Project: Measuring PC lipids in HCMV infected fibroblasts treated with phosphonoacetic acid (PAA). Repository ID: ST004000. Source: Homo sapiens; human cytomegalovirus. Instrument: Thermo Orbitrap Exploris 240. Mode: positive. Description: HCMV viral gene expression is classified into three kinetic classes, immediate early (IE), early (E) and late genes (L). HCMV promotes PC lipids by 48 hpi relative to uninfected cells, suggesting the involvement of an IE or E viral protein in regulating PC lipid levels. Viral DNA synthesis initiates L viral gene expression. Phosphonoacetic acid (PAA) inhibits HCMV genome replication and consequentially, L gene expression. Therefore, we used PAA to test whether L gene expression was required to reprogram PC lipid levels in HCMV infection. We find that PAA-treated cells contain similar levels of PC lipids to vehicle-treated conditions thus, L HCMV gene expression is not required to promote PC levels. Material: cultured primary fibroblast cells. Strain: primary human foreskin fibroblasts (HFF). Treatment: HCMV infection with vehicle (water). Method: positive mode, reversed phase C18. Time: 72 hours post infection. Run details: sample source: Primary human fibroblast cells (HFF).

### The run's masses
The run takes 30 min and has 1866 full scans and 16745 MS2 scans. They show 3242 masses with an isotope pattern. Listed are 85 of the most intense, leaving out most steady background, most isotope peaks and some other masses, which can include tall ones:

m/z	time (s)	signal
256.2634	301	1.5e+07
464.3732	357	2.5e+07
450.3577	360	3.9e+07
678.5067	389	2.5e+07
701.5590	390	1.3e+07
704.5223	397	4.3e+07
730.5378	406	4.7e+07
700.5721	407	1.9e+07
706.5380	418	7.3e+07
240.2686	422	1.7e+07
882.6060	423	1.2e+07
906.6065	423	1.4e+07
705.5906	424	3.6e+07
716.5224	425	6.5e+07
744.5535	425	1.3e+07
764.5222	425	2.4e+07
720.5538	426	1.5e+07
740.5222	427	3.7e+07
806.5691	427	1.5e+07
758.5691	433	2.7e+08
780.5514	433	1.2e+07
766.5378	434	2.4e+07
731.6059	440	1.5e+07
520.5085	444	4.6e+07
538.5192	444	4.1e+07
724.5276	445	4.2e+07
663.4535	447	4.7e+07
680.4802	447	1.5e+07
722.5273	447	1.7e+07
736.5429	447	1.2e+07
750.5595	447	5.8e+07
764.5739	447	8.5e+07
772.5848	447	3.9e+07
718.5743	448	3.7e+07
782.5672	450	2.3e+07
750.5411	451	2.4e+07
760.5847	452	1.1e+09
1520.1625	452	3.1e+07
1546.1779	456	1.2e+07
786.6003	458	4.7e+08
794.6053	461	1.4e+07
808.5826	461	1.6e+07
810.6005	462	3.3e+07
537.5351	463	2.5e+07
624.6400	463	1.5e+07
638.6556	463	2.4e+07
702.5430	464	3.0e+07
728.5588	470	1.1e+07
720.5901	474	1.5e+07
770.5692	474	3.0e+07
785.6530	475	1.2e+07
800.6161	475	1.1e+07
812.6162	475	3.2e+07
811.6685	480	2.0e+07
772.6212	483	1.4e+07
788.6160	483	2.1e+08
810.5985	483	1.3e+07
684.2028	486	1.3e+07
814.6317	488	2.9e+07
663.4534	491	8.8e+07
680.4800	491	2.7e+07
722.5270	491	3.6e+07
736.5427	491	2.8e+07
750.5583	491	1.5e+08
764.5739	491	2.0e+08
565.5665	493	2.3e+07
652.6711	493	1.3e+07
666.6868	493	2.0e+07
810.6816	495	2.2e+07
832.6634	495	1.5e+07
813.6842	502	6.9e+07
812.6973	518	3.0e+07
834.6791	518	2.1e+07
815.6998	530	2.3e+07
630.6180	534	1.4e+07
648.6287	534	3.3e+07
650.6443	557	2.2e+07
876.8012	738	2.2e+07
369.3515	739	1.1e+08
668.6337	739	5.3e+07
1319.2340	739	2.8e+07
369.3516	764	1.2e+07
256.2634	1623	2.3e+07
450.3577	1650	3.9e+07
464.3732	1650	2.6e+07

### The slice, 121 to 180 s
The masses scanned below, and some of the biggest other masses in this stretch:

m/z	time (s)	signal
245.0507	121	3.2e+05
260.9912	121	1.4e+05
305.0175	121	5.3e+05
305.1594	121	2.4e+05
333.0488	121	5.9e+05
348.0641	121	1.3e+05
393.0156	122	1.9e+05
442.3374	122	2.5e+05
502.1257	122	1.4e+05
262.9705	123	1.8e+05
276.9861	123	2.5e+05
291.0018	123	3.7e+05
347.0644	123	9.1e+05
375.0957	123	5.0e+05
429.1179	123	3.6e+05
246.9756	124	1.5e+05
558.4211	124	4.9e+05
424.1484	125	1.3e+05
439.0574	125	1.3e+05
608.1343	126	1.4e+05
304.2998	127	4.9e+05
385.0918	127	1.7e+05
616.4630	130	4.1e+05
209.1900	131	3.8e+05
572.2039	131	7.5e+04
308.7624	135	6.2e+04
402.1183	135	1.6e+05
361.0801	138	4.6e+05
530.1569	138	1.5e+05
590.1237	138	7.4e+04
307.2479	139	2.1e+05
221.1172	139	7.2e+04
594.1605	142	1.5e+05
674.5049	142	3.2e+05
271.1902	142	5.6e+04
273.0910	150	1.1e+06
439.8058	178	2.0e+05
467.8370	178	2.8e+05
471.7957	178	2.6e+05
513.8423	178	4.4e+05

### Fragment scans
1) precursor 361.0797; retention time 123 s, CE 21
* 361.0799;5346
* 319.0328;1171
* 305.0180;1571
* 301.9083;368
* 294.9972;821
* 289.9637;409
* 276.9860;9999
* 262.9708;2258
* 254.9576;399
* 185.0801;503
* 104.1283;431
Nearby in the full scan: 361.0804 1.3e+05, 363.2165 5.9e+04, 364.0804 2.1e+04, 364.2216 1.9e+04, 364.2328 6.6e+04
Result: Likely metal adduct ion.

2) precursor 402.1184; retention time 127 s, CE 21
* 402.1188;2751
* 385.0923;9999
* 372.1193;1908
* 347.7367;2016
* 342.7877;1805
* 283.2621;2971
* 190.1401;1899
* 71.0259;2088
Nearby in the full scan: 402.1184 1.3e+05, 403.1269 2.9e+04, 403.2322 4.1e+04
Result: Ion formula probably C20H20NO8+. A better scan would help confirm this.

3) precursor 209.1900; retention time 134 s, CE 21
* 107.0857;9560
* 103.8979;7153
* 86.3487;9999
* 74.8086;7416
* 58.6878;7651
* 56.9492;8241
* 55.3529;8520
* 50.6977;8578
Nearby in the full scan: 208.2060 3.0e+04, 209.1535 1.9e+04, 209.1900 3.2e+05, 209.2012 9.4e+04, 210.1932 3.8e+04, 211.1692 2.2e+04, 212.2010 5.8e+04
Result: Ion formula probably C14H25O+. Some main peaks are unassigned, so the spectrum may be mixed.

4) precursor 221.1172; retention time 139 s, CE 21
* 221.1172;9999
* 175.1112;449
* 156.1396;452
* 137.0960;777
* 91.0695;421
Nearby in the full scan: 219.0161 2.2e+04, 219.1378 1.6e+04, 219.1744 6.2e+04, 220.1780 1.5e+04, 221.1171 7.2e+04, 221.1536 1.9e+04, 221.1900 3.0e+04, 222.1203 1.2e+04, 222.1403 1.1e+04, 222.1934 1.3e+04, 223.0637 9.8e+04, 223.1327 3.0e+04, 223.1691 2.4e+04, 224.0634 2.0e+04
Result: Composition C13H17O3+; not identified further.
Annotated peaks:
- 137.0960 C9H13O+ loss of C4H4O2
- 175.1112 C12H15O+ loss of CH2O2
- 221.1172 C13H17O3+ precursor

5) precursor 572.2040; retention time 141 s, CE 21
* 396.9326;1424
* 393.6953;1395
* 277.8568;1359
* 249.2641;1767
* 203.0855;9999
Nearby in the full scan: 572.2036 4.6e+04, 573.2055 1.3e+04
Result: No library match. Ranked ion formulas (unconfirmed): C34H31NNaO6+, score 0.38.

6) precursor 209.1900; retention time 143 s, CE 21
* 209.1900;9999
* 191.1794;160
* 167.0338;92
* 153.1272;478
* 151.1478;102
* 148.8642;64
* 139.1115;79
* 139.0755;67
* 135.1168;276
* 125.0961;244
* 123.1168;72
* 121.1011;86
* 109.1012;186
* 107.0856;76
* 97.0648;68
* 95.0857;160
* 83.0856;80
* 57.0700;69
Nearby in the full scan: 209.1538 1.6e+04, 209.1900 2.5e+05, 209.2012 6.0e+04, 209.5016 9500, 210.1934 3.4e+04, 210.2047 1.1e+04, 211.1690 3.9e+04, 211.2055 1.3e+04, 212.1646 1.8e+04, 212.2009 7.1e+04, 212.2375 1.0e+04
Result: Composition C14H25O+; not identified further.
Annotated peaks:
- 57.0700 C4H9+
- 83.0856 C6H11+
- 95.0857 C7H11+
- 97.0648 C6H9O+
- 107.0856 C8H11+
- 109.1012 C8H13+
- 121.1011 C9H13+ loss of C5H12O
- 123.1168 C9H15+ loss of C5H10O
- 125.0961 C8H13O+ loss of C6H12
- 135.1168 C10H15+ loss of C4H10O
- 139.1115 C9H15O+ loss of C5H10
- 151.1478 C11H19+ loss of C3H6O
- 153.1272 C10H17O+ loss of C4H8
- 191.1794 C14H23+ loss of H2O
- 209.1900 C14H25O+ precursor

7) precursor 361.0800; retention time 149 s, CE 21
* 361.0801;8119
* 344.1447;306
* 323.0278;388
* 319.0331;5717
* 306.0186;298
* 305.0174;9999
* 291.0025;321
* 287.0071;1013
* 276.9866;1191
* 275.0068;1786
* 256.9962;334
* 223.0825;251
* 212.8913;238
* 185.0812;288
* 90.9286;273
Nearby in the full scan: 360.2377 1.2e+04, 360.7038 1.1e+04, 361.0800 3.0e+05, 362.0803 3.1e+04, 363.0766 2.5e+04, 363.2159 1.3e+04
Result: Likely metal adduct ion.

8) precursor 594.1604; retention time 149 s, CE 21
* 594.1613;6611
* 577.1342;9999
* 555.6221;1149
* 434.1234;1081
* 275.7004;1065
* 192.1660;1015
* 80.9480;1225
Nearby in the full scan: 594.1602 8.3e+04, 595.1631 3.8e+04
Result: Ion formula probably C30H28NO12+. A better scan would help confirm this.
Annotated peaks:
- 434.1234 C24H20NO7+
- 577.1342 C30H25O12+ loss of NH3
- 594.1613 C30H28NO12+ precursor

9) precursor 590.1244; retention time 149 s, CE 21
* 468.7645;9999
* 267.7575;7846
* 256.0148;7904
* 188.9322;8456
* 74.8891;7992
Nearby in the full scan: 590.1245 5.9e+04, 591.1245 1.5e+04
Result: Likely inorganic or metal-containing ion.

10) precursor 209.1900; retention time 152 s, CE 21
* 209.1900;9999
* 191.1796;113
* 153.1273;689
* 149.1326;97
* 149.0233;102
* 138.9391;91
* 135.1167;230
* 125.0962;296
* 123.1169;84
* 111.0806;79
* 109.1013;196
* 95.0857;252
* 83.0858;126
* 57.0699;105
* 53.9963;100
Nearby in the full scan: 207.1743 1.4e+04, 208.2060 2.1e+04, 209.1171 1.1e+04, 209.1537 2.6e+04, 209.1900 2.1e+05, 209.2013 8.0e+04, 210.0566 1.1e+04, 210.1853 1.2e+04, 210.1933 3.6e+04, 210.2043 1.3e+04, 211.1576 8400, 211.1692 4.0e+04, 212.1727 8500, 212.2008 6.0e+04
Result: Composition C14H25O+; not identified further.
Annotated peaks:
- 57.0699 C4H9+
- 83.0858 C6H11+
- 95.0857 C7H11+
- 109.1013 C8H13+
- 111.0806 C7H11O+ loss of C7H14
- 123.1169 C9H15+ loss of C5H10O
- 125.0962 C8H13O+ loss of C6H12
- 135.1167 C10H15+ loss of C4H10O
- 149.1326 C11H17+ loss of C3H8O
- 153.1273 C10H17O+ loss of C4H8
- 191.1796 C14H23+ loss of H2O
- 209.1900 C14H25O+ precursor

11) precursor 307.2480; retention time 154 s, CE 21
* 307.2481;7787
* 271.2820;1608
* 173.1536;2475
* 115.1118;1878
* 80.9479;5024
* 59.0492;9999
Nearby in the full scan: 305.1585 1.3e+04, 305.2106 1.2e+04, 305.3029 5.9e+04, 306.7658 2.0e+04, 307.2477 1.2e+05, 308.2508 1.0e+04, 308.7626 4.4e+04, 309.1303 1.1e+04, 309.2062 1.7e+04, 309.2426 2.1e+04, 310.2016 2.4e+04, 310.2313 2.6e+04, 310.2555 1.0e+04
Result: C16H35O5+; most likely C16H34O5 as [M+H]+. No structure assigned. Class: Organooxygen compounds.
Structure candidates for C16H34O5 [M+H]+, most likely first:
- 0.34 3-[3-[3-(3-butoxypropoxy)propoxy]propoxy]propan-1-ol, CCCCOCCCOCCCOCCCOCCCO
- 0.25 CCCCOCC(C)OCC(C)OCC(C)OCC(C)O
- 0.06 2-[2-[2-(2-butoxypropoxy)propoxy]propoxy]propan-1-ol, CCCCOC(C)COC(C)COC(C)COC(C)CO
- 0.35 something else
Annotated peaks:
- 59.0492 C3H7O+
- 115.1118 C7H15O+
- 173.1536 C10H21O2+
- 307.2481 C16H35O5+ precursor

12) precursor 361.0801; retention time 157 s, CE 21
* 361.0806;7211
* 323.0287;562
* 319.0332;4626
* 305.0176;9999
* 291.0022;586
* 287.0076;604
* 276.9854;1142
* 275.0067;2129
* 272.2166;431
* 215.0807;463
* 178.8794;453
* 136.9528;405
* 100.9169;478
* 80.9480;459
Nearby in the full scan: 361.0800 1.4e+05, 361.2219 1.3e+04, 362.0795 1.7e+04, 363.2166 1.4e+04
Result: Likely metal adduct ion.

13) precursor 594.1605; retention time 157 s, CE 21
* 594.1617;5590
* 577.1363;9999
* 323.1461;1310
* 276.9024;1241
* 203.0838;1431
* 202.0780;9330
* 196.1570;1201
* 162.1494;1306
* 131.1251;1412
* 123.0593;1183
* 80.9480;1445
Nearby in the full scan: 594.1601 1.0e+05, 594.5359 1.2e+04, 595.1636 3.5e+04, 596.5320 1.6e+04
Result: Ion formula probably C30H28NO12+. A better scan would help confirm this.

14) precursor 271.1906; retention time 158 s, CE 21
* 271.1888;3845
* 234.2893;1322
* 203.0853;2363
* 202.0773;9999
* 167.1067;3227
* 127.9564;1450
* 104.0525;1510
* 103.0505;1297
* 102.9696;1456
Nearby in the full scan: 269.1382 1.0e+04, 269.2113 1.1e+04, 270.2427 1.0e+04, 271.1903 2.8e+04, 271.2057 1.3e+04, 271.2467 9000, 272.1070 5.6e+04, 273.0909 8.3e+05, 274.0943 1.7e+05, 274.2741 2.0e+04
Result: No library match. No formula scored well.

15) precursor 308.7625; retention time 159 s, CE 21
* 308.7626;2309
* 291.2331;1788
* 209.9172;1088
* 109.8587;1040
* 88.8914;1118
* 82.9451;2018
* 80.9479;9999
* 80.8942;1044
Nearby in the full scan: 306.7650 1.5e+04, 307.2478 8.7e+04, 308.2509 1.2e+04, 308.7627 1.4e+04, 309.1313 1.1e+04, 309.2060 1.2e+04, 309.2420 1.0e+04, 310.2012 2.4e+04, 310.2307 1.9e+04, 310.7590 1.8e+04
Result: Likely inorganic or metal-containing ion. The spectrum may be mixed.

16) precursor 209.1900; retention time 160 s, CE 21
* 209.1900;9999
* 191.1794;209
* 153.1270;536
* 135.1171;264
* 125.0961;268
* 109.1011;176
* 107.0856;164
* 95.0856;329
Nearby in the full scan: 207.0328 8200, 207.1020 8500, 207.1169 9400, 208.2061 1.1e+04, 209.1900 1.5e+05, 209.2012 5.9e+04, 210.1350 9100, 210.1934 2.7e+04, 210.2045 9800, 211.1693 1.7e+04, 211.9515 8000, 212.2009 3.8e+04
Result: Composition C14H25O+; not identified further.
Annotated peaks:
- 95.0856 C7H11+
- 107.0856 C8H11+
- 109.1011 C8H13+
- 125.0961 C8H13O+ loss of C6H12
- 135.1171 C10H15+ loss of C4H10O
- 153.1270 C10H17O+ loss of C4H8
- 191.1794 C14H23+ loss of H2O
- 209.1900 C14H25O+ precursor

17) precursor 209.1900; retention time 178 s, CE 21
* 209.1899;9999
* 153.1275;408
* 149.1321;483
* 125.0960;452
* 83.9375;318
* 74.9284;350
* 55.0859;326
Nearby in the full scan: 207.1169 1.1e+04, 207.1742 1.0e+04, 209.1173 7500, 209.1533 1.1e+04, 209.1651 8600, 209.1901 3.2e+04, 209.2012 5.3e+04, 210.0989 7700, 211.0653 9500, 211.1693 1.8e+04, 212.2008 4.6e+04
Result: Composition C14H25O+; not identified further.
Annotated peaks:
- 125.0960 C8H13O+ loss of C6H12
- 149.1321 C11H17+ loss of C3H8O
- 153.1275 C10H17O+ loss of C4H8
- 209.1899 C14H25O+ precursor

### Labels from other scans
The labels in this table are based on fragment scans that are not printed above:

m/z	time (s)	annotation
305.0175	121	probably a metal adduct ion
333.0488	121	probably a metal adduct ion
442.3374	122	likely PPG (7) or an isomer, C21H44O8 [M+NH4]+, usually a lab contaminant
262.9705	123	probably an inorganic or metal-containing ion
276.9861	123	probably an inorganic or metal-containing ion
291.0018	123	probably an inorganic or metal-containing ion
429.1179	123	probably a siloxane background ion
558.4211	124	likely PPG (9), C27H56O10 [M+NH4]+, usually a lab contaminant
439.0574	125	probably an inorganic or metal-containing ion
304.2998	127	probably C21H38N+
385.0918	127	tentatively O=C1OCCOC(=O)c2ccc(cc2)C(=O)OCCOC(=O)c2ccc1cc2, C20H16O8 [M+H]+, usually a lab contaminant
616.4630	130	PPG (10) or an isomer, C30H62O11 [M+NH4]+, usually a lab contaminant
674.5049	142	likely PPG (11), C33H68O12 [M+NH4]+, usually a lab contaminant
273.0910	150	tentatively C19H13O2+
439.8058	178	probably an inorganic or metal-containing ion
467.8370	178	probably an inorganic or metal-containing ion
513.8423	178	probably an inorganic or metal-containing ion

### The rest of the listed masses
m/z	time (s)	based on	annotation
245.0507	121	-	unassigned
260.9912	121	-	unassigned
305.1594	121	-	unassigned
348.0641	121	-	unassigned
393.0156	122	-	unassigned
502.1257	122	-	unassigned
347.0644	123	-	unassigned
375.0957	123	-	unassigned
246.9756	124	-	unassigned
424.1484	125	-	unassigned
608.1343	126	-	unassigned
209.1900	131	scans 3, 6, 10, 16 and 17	tentatively C14H25O+ (the spectrum may be mixed)
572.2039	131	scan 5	unassigned
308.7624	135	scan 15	probably an inorganic or metal-containing ion
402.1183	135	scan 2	tentatively C20H20NO8+
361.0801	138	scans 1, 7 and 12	probably a metal adduct ion
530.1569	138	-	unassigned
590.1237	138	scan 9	probably an inorganic or metal-containing ion
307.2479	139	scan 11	probably C16H34O5 [M+H]+
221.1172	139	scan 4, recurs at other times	C13H17O3+ (perhaps background, or a peak's tail)
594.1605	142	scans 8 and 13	tentatively C30H28NO12+
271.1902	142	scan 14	unassigned
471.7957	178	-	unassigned